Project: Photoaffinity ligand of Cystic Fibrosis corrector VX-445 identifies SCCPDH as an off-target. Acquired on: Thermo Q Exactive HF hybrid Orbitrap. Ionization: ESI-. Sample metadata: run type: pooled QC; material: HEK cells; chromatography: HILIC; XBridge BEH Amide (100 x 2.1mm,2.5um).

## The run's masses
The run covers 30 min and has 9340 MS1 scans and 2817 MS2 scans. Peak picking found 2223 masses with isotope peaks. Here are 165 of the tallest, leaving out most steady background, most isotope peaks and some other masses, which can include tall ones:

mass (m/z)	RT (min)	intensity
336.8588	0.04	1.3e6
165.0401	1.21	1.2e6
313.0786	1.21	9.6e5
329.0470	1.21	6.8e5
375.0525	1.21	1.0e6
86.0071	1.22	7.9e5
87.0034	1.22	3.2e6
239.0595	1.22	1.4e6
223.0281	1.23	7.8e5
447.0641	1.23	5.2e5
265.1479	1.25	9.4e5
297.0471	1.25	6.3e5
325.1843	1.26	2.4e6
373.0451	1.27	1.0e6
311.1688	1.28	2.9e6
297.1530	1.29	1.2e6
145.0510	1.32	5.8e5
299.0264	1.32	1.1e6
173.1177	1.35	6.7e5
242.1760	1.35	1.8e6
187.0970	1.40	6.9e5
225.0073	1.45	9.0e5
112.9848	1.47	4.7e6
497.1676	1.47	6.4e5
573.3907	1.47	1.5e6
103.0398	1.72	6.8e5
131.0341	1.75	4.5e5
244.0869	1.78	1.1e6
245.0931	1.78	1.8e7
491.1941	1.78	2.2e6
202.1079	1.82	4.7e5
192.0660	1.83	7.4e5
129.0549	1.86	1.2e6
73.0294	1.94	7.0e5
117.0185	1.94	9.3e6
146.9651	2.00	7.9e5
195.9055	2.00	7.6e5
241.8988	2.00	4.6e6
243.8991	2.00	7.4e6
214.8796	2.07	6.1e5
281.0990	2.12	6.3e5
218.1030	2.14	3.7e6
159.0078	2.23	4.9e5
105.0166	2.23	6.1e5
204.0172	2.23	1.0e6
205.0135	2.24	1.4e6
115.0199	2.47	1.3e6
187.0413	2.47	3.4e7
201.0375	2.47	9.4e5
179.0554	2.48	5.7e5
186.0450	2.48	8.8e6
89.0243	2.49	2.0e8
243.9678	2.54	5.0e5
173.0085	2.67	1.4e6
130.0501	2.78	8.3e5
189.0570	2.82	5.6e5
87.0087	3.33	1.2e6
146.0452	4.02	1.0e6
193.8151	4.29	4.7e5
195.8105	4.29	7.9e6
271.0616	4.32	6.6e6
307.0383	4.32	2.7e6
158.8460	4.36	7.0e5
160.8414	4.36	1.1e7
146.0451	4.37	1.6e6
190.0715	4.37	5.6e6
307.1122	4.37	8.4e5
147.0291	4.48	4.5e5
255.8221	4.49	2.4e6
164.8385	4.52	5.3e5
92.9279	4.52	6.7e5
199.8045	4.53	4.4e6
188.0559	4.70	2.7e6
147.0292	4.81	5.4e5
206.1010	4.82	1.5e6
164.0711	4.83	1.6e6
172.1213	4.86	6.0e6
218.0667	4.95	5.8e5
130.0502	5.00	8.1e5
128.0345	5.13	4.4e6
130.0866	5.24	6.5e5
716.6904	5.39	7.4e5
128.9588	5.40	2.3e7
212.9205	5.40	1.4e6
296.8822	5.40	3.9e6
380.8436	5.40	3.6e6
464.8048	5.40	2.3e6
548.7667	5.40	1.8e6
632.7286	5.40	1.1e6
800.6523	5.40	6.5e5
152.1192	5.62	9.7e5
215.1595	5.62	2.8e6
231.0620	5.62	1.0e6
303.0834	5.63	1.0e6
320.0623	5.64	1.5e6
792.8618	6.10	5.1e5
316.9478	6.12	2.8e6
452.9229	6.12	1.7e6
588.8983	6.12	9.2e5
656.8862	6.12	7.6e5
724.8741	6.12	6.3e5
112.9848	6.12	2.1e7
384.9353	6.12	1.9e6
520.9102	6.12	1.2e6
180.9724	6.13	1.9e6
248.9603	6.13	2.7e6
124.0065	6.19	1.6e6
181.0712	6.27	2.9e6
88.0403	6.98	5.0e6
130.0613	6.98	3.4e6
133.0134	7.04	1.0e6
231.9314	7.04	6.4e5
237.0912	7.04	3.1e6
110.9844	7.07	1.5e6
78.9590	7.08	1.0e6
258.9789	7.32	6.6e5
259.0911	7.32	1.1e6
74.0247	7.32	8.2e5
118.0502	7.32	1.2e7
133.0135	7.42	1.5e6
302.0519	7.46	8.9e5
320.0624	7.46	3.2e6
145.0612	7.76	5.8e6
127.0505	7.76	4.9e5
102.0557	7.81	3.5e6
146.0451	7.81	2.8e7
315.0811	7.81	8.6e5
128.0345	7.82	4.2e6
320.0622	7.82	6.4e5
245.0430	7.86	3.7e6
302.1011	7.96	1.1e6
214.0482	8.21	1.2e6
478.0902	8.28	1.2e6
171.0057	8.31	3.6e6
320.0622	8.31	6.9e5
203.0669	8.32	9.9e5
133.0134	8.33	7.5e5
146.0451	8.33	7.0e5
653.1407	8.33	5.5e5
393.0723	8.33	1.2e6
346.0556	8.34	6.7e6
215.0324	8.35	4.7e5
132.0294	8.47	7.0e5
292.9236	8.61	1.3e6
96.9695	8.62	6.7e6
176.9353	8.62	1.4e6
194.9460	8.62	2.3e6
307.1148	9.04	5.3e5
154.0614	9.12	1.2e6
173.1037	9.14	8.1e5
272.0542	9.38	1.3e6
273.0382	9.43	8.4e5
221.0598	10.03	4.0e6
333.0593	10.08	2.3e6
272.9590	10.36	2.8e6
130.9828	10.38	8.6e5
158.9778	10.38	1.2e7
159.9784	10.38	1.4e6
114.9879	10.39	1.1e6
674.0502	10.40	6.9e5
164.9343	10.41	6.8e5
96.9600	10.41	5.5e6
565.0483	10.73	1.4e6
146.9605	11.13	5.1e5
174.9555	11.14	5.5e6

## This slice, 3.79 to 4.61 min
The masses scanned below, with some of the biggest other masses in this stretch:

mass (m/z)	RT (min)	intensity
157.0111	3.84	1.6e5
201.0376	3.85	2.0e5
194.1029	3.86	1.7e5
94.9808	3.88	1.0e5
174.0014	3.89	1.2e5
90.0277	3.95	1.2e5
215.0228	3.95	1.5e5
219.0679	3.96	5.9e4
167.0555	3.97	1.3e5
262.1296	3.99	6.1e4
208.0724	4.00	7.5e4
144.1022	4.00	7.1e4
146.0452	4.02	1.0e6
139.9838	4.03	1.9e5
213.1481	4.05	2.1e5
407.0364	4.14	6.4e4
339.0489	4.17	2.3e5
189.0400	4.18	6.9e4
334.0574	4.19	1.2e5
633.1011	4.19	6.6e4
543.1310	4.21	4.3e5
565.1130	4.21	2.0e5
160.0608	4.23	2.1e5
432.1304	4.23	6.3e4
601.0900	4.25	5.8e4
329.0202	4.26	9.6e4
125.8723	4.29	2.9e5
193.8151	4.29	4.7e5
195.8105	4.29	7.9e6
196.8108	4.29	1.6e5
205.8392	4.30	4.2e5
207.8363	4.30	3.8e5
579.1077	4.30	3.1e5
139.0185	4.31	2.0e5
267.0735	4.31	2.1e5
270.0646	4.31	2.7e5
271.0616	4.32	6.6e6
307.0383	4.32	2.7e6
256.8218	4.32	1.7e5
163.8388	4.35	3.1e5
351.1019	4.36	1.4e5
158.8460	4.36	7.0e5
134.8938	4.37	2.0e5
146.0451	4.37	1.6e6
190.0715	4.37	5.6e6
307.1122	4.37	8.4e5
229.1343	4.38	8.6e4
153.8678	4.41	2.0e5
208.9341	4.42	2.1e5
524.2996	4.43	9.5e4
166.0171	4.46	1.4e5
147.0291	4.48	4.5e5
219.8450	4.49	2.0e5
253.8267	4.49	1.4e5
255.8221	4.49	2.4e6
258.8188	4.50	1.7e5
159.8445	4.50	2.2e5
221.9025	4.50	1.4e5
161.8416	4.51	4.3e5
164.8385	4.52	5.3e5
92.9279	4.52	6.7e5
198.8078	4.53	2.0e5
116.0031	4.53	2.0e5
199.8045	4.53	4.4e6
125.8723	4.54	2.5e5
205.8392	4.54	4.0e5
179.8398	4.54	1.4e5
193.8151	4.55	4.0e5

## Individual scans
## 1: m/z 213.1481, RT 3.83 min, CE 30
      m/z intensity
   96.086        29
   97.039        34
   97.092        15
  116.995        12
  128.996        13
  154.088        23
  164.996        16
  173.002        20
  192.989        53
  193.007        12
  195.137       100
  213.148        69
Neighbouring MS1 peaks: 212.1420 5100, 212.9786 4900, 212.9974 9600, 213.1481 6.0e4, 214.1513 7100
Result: Precursor loses H2O to 195.137. No confident formula. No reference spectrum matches.

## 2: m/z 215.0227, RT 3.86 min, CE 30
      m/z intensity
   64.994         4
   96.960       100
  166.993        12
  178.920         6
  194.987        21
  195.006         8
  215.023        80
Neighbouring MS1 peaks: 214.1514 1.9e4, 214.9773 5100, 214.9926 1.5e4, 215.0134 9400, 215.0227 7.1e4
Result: C5H11O7S-; most likely C5H12O7S as [M-H]-. No structure assigned. Class: Organic sulfuric acids and derivatives.
Chance of each structure for C5H12O7S [M-H]-: [3-hydroxy-2,2-bis(hydroxymethyl)propyl] hydrogen sulfate, O=S(=O)(O)OCC(CO)(CO)CO (in silico) (7%) | CC(O)C(O)C(O)COS(=O)(=O)O (in silico) (3%) | something else (90%)
Fragment ions: m/z 215.023 C5H11O7S- (precursor) | m/z 96.960 HO4S-

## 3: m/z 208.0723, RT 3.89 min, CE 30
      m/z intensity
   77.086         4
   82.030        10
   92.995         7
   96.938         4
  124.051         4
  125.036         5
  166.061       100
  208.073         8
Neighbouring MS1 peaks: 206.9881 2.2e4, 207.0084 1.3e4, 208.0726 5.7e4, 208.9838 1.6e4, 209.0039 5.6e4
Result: C9H10N3O3-; most likely C9H11N3O3 as [M-H]-. No structure assigned.
Fragment ions: m/z 208.073 C9H10N3O3- (precursor) | m/z 166.061 C7H8N3O2- (C2H2O lost) | m/z 125.036 C5H5N2O2- (C4H5NO lost) | m/z 124.051 C5H6N3O- (C4H4O2 lost) | m/z 82.030 C4H4NO-

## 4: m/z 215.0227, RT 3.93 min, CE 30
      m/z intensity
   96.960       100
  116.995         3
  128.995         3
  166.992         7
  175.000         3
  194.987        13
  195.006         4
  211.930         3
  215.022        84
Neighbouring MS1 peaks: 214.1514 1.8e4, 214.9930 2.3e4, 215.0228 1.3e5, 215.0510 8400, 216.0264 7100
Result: C5H11O7S-; most likely C5H12O7S as [M-H]-. No structure assigned. Class: Organic sulfuric acids and derivatives.
Chance of each structure for C5H12O7S [M-H]-: [3-hydroxy-2,2-bis(hydroxymethyl)propyl] hydrogen sulfate, O=S(=O)(O)OCC(CO)(CO)CO (in silico) (7%) | CC(O)C(O)C(O)COS(=O)(=O)O (in silico) (3%) | something else (90%)
Fragment ions: m/z 215.022 C5H11O7S- (precursor) | m/z 96.960 HO4S-

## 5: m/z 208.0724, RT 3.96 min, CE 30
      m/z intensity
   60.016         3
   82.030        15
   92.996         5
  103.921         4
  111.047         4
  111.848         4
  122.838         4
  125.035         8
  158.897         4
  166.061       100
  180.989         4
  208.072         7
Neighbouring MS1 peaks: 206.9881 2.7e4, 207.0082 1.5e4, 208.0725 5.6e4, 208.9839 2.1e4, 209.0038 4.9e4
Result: C9H10N3O3-; most likely C9H11N3O3 as [M-H]-. No structure assigned.
Fragment ions: m/z 208.072 C9H10N3O3- (precursor) | m/z 166.061 C7H8N3O2- (C2H2O lost) | m/z 125.035 C5H5N2O2- (C4H5NO lost) | m/z 82.030 C4H4NO-

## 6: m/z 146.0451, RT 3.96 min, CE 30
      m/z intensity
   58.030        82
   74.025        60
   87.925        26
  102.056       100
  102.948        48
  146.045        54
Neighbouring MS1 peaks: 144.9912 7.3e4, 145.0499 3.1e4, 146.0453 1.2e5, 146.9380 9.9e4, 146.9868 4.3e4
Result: The ion is C5H8NO4-.
Fragment ions: m/z 146.045 C5H8NO4- (precursor) | m/z 102.056 C4H8NO2- (CO2 lost) | m/z 74.025 C2H4NO2- (C3H4O2 lost) | m/z 58.030 C2H4NO- (C3H4O3 lost)

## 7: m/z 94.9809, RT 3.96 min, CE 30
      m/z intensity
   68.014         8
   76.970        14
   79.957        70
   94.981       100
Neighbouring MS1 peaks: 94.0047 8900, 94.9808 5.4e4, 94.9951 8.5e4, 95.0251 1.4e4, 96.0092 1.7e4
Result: [M-H]- of CH4O3S, probably Methanesulfonic acid, CS(=O)(=O)O. The spectrum may be mixed.
Chance of each structure for CH4O3S [M-H]-: Methanesulfonic acid, CS(=O)(=O)O (78%) | O=[SH](O)=CO (3%) | something else (19%)
Fragment ions: m/z 94.981 CH3O3S- (precursor) | m/z 76.970 CHO2S- (H2O lost)

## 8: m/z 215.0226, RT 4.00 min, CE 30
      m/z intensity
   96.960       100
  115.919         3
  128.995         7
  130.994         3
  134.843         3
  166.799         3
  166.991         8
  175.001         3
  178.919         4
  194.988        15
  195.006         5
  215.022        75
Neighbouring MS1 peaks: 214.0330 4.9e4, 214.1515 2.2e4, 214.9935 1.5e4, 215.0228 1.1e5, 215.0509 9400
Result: C5H11O7S-; most likely C5H12O7S as [M-H]-. No structure assigned. Class: Organic sulfuric acids and derivatives.
Chance of each structure for C5H12O7S [M-H]-: [3-hydroxy-2,2-bis(hydroxymethyl)propyl] hydrogen sulfate, O=S(=O)(O)OCC(CO)(CO)CO (in silico) (7%) | CC(O)C(O)C(O)COS(=O)(=O)O (in silico) (3%) | something else (90%)
Fragment ions: m/z 215.022 C5H11O7S- (precursor) | m/z 96.960 HO4S-

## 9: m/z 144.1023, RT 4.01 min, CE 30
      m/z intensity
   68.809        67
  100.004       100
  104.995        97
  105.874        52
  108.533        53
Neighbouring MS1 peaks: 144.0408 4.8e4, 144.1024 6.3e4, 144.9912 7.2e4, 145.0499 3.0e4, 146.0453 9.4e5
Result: Ion formula probably C7H14NO2-. Much of the strong signal is not assigned to this ion. The spectrum may be mixed.

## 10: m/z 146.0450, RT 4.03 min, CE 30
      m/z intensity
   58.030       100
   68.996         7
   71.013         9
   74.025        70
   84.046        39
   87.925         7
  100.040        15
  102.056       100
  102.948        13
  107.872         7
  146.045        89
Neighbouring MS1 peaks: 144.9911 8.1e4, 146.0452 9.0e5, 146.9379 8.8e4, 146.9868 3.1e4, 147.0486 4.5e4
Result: The ion is C5H8NO4-. Class: Carboxylic acids and derivatives.
Fragment ions: m/z 146.045 C5H8NO4- (precursor) | m/z 102.056 C4H8NO2- (CO2 lost) | m/z 100.040 C4H6NO2- (CH2O2 lost) | m/z 84.046 C4H6NO- (CH2O3 lost) | m/z 74.025 C2H4NO2- (C3H4O2 lost) | m/z 71.013 C3H3O2- (C2H5NO2 lost) | m/z 58.030 C2H4NO- (C3H4O3 lost)

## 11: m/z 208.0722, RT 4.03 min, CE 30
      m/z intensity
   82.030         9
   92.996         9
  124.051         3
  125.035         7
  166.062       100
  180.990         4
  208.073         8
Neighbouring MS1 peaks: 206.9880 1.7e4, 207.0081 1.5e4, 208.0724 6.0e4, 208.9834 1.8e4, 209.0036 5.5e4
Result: C9H10N3O3-; most likely C9H11N3O3 as [M-H]-. No structure assigned.
Fragment ions: m/z 208.073 C9H10N3O3- (precursor) | m/z 166.062 C7H8N3O2- (C2H2O lost) | m/z 125.035 C5H5N2O2- (C4H5NO lost) | m/z 82.030 C4H4NO-

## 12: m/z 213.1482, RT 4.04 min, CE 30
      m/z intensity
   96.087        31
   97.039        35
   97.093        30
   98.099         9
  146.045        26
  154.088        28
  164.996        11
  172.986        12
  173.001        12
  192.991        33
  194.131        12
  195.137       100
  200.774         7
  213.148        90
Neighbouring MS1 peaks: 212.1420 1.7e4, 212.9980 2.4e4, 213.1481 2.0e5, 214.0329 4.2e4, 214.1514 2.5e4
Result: Precursor loses H2O to 195.137. No confident formula. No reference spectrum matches.

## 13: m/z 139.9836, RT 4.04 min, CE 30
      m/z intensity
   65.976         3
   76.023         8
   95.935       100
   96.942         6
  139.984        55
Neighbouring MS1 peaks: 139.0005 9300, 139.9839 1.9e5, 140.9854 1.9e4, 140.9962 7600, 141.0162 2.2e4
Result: [M-H]- of C2H7NO2S2; best candidate, uncertain: [hydroxysulfonothioyl(methyl)amino]methane, CN(C)S(=O)(O)=S.
Chance of each structure for C2H7NO2S2 [M-H]-: [hydroxysulfonothioyl(methyl)amino]methane, CN(C)S(=O)(O)=S (51%) | Thiotaurine, NCCS(=O)(O)=S (12%) | (hydroxysulfonothioylamino)ethane, CCNS(=O)(O)=S (4%) | something else (33%)
Fragment ions: m/z 139.984 C2H6NO2S2- (precursor) | m/z 96.942 HO2S2- (C2H5N lost) | m/z 76.023 C2H6NS- (O2S lost)

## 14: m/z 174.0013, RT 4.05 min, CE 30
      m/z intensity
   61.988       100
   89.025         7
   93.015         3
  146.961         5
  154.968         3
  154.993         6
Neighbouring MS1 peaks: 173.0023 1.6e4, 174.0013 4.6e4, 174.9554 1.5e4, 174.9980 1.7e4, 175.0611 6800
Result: Formula candidates: C6H2F2NO3- 0.12. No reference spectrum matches.

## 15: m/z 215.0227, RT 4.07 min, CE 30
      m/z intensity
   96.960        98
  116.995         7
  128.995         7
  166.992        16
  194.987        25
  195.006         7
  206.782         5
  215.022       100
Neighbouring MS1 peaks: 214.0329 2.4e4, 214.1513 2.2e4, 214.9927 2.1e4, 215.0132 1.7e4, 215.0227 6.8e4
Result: C5H11O7S-; most likely C5H12O7S as [M-H]-. No structure assigned. Class: Organic sulfuric acids and derivatives.
Chance of each structure for C5H12O7S [M-H]-: [3-hydroxy-2,2-bis(hydroxymethyl)propyl] hydrogen sulfate, O=S(=O)(O)OCC(CO)(CO)CO (in silico) (7%) | CC(O)C(O)C(O)COS(=O)(=O)O (in silico) (3%) | something else (90%)
Fragment ions: m/z 215.022 C5H11O7S- (precursor) | m/z 96.960 HO4S-

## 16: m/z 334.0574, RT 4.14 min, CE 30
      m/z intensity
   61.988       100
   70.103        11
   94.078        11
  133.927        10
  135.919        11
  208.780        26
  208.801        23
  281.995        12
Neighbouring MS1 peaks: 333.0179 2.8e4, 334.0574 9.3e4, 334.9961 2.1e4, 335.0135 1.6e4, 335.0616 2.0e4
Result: Formula candidates: C15H12NO8- 0.41; C16H16NO3S2- 0.08. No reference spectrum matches.

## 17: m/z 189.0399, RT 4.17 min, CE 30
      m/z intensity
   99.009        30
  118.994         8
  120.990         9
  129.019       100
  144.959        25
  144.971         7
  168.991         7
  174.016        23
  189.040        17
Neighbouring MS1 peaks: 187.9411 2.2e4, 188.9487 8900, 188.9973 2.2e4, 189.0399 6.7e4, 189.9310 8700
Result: The ion is C7H9O6-.
Fragment ions: m/z 189.040 C7H9O6- (precursor) | m/z 129.019 C5H5O4- (C2H4O2 lost) | m/z 99.009 C4H3O3- (C3H6O3 lost)

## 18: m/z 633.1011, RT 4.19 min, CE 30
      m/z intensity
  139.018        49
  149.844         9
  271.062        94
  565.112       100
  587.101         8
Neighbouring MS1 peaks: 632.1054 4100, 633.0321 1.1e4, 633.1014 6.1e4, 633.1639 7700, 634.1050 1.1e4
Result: Formula candidates: C28H26O15P- 0.19. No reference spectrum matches.

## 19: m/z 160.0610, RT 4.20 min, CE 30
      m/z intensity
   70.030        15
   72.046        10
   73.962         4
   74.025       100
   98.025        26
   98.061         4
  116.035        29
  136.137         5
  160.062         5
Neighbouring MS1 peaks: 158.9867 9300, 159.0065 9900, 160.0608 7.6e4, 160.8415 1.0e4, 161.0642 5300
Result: Level 2: C6H11NO4 | [M-H]- | CC(O)=NC(C(=O)O)C(C)O.
Fragment ions: m/z 160.062 C6H10NO4- (precursor) | m/z 116.035 C4H6NO3- (C2H4O lost) | m/z 98.025 C4H4NO2- (C2H6O2 lost) | m/z 74.025 C2H4NO2- glycinate | m/z 72.046 C3H6NO- (C3H4O3 lost) | m/z 70.030 C3H4NO- (C3H6O3 lost)

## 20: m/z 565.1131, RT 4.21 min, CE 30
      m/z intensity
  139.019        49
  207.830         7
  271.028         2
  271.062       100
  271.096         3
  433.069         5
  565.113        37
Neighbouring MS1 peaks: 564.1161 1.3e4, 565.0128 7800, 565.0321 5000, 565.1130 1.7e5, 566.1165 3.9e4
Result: Formula candidates: C32H21O10- 0.57; C24H25N2O12S- 0.10. The first would be C32H22O10 as [M-H]-. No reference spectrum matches.

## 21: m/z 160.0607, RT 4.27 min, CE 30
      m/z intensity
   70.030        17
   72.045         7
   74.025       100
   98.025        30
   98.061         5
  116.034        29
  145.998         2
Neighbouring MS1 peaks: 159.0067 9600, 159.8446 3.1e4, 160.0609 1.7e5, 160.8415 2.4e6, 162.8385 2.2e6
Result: Level 2: C6H11NO4 | [M-H]- | CC(O)=NC(C(=O)O)C(C)O.
Fragment ions: m/z 116.034 C4H6NO3- (C2H4O lost) | m/z 98.025 C4H4NO2- (C2H6O2 lost) | m/z 74.025 C2H4NO2- glycinate | m/z 72.045 C3H6NO- (C3H4O3 lost) | m/z 70.030 C3H4NO- (C3H6O3 lost)

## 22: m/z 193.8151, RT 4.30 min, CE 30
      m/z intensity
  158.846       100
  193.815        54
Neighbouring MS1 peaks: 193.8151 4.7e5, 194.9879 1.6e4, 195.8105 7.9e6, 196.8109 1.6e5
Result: Reads as inorganic or metal-containing ion. This scan alone may not settle the call.

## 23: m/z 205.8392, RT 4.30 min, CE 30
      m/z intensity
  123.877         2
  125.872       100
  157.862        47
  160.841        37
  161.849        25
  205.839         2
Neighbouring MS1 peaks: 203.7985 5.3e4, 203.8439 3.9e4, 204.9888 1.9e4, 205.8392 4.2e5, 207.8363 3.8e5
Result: Reads as inorganic or metal-containing ion.

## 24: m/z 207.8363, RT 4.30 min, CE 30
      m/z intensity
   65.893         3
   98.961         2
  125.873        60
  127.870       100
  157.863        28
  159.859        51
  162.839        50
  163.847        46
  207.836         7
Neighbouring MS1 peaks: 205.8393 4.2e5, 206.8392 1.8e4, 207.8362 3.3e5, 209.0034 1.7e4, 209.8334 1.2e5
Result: Reads as inorganic or metal-containing ion.

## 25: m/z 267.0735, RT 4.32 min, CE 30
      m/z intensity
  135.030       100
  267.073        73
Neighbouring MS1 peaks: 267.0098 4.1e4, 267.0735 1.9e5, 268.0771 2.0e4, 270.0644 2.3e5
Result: C10H11N4O5-; most likely C10H12N4O5 as [M-H]-. No structure assigned.
Chance of each structure for C10H12N4O5 [M-H]-: Allopurinol riboside, OCC1OC(n2ncc3c(O)ncnc32)C(O)C1O (29%) | Inosine, O=c1nc[nH]c2c1ncn2C1OC(CO)C(O)C1O (4%) | something else (67%)
Fragment ions: m/z 267.073 C10H11N4O5- (precursor) | m/z 135.030 C5H3N4O-

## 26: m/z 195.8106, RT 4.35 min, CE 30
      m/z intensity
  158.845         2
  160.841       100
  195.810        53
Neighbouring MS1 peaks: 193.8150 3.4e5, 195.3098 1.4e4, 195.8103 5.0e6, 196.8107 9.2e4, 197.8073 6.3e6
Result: Reads as inorganic or metal-containing ion.

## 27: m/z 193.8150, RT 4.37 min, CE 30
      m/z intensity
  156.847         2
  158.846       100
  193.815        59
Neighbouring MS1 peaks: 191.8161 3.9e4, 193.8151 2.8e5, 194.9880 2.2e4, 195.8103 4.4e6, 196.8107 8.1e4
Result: Reads as inorganic or metal-containing ion.

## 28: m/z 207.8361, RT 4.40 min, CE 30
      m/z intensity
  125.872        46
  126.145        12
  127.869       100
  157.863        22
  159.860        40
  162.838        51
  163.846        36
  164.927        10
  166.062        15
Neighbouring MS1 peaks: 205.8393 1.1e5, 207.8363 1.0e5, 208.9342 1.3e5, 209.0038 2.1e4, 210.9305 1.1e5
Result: Reads as inorganic or metal-containing ion.

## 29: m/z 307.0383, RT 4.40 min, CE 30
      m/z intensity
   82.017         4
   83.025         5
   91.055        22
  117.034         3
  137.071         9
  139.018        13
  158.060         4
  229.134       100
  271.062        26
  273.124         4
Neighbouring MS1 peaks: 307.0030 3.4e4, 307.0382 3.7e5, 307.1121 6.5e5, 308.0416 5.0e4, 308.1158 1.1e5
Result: No confident formula. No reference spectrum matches. The spectrum may be mixed.

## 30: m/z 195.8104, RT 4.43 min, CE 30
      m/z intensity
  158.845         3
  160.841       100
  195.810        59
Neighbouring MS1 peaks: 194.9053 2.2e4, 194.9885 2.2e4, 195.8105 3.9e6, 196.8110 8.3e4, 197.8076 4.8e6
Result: Reads as inorganic or metal-containing ion.

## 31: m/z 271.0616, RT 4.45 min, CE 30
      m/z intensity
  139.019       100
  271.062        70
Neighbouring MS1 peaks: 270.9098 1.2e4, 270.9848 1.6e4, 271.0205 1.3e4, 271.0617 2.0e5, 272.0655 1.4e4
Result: Precursor loses C5H8O4 to 139.019. Formula candidates: C15H11O5- 0.82. The first would be C15H12O5 as [M-H]-. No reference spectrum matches.

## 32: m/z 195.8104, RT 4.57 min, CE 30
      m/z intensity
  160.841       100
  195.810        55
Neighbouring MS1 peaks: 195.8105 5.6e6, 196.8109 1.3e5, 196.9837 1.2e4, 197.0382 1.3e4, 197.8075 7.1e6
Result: Reads as inorganic or metal-containing ion.

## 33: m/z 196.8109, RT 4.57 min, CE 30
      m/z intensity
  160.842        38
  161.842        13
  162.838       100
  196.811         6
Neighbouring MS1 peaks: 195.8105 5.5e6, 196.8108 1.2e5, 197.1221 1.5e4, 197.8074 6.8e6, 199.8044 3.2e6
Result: Reads as inorganic or metal-containing ion.

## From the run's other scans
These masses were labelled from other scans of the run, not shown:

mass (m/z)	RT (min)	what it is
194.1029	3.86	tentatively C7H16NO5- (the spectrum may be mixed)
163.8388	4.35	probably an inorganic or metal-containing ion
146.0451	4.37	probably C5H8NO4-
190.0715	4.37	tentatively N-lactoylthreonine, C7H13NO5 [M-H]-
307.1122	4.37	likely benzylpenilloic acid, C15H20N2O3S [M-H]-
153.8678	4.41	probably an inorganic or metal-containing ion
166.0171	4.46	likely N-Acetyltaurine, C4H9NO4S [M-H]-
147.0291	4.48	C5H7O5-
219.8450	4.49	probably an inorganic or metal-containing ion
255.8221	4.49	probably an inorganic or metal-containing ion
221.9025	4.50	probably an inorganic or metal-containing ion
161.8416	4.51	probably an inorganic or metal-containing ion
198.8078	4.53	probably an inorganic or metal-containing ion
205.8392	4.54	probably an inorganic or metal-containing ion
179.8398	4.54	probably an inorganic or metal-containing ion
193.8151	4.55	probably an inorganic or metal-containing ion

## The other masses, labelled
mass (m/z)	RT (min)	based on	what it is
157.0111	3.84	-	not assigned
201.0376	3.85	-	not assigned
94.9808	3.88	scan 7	likely Methanesulfonic acid, CH4O3S [M-H]- (the spectrum may be mixed), usually a lab contaminant
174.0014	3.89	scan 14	not assigned
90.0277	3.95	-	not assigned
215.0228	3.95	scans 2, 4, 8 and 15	probably C5H12O7S [M-H]-
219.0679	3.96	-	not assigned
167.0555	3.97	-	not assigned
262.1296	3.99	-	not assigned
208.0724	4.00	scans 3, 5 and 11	probably C9H11N3O3 [M-H]-
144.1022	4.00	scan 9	tentatively C7H14NO2- (the spectrum may be mixed)
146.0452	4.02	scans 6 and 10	C5H8NO4-
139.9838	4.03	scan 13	tentatively [hydroxysulfonothioyl(methyl)amino]methane, C2H7NO2S2 [M-H]-
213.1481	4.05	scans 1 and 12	not assigned
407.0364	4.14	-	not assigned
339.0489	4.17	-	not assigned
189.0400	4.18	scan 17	C7H9O6-
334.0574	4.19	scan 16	not assigned
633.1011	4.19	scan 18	not assigned
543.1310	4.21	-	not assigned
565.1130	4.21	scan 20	not assigned
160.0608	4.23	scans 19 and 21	putatively CC(O)=NC(C(=O)O)C(C)O, C6H11NO4 [M-H]-
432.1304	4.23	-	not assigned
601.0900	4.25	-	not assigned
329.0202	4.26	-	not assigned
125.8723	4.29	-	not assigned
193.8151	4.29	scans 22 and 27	probably an inorganic or metal-containing ion
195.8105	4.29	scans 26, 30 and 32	probably an inorganic or metal-containing ion
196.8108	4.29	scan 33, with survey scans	probably an isotope peak of 195.8105
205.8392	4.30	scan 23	probably an inorganic or metal-containing ion
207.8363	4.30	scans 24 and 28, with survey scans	probably an isotope peak of 205.8392
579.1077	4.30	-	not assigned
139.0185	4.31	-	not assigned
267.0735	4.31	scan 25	probably C10H12N4O5 [M-H]-
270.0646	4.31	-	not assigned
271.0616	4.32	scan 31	not assigned
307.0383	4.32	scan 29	not assigned
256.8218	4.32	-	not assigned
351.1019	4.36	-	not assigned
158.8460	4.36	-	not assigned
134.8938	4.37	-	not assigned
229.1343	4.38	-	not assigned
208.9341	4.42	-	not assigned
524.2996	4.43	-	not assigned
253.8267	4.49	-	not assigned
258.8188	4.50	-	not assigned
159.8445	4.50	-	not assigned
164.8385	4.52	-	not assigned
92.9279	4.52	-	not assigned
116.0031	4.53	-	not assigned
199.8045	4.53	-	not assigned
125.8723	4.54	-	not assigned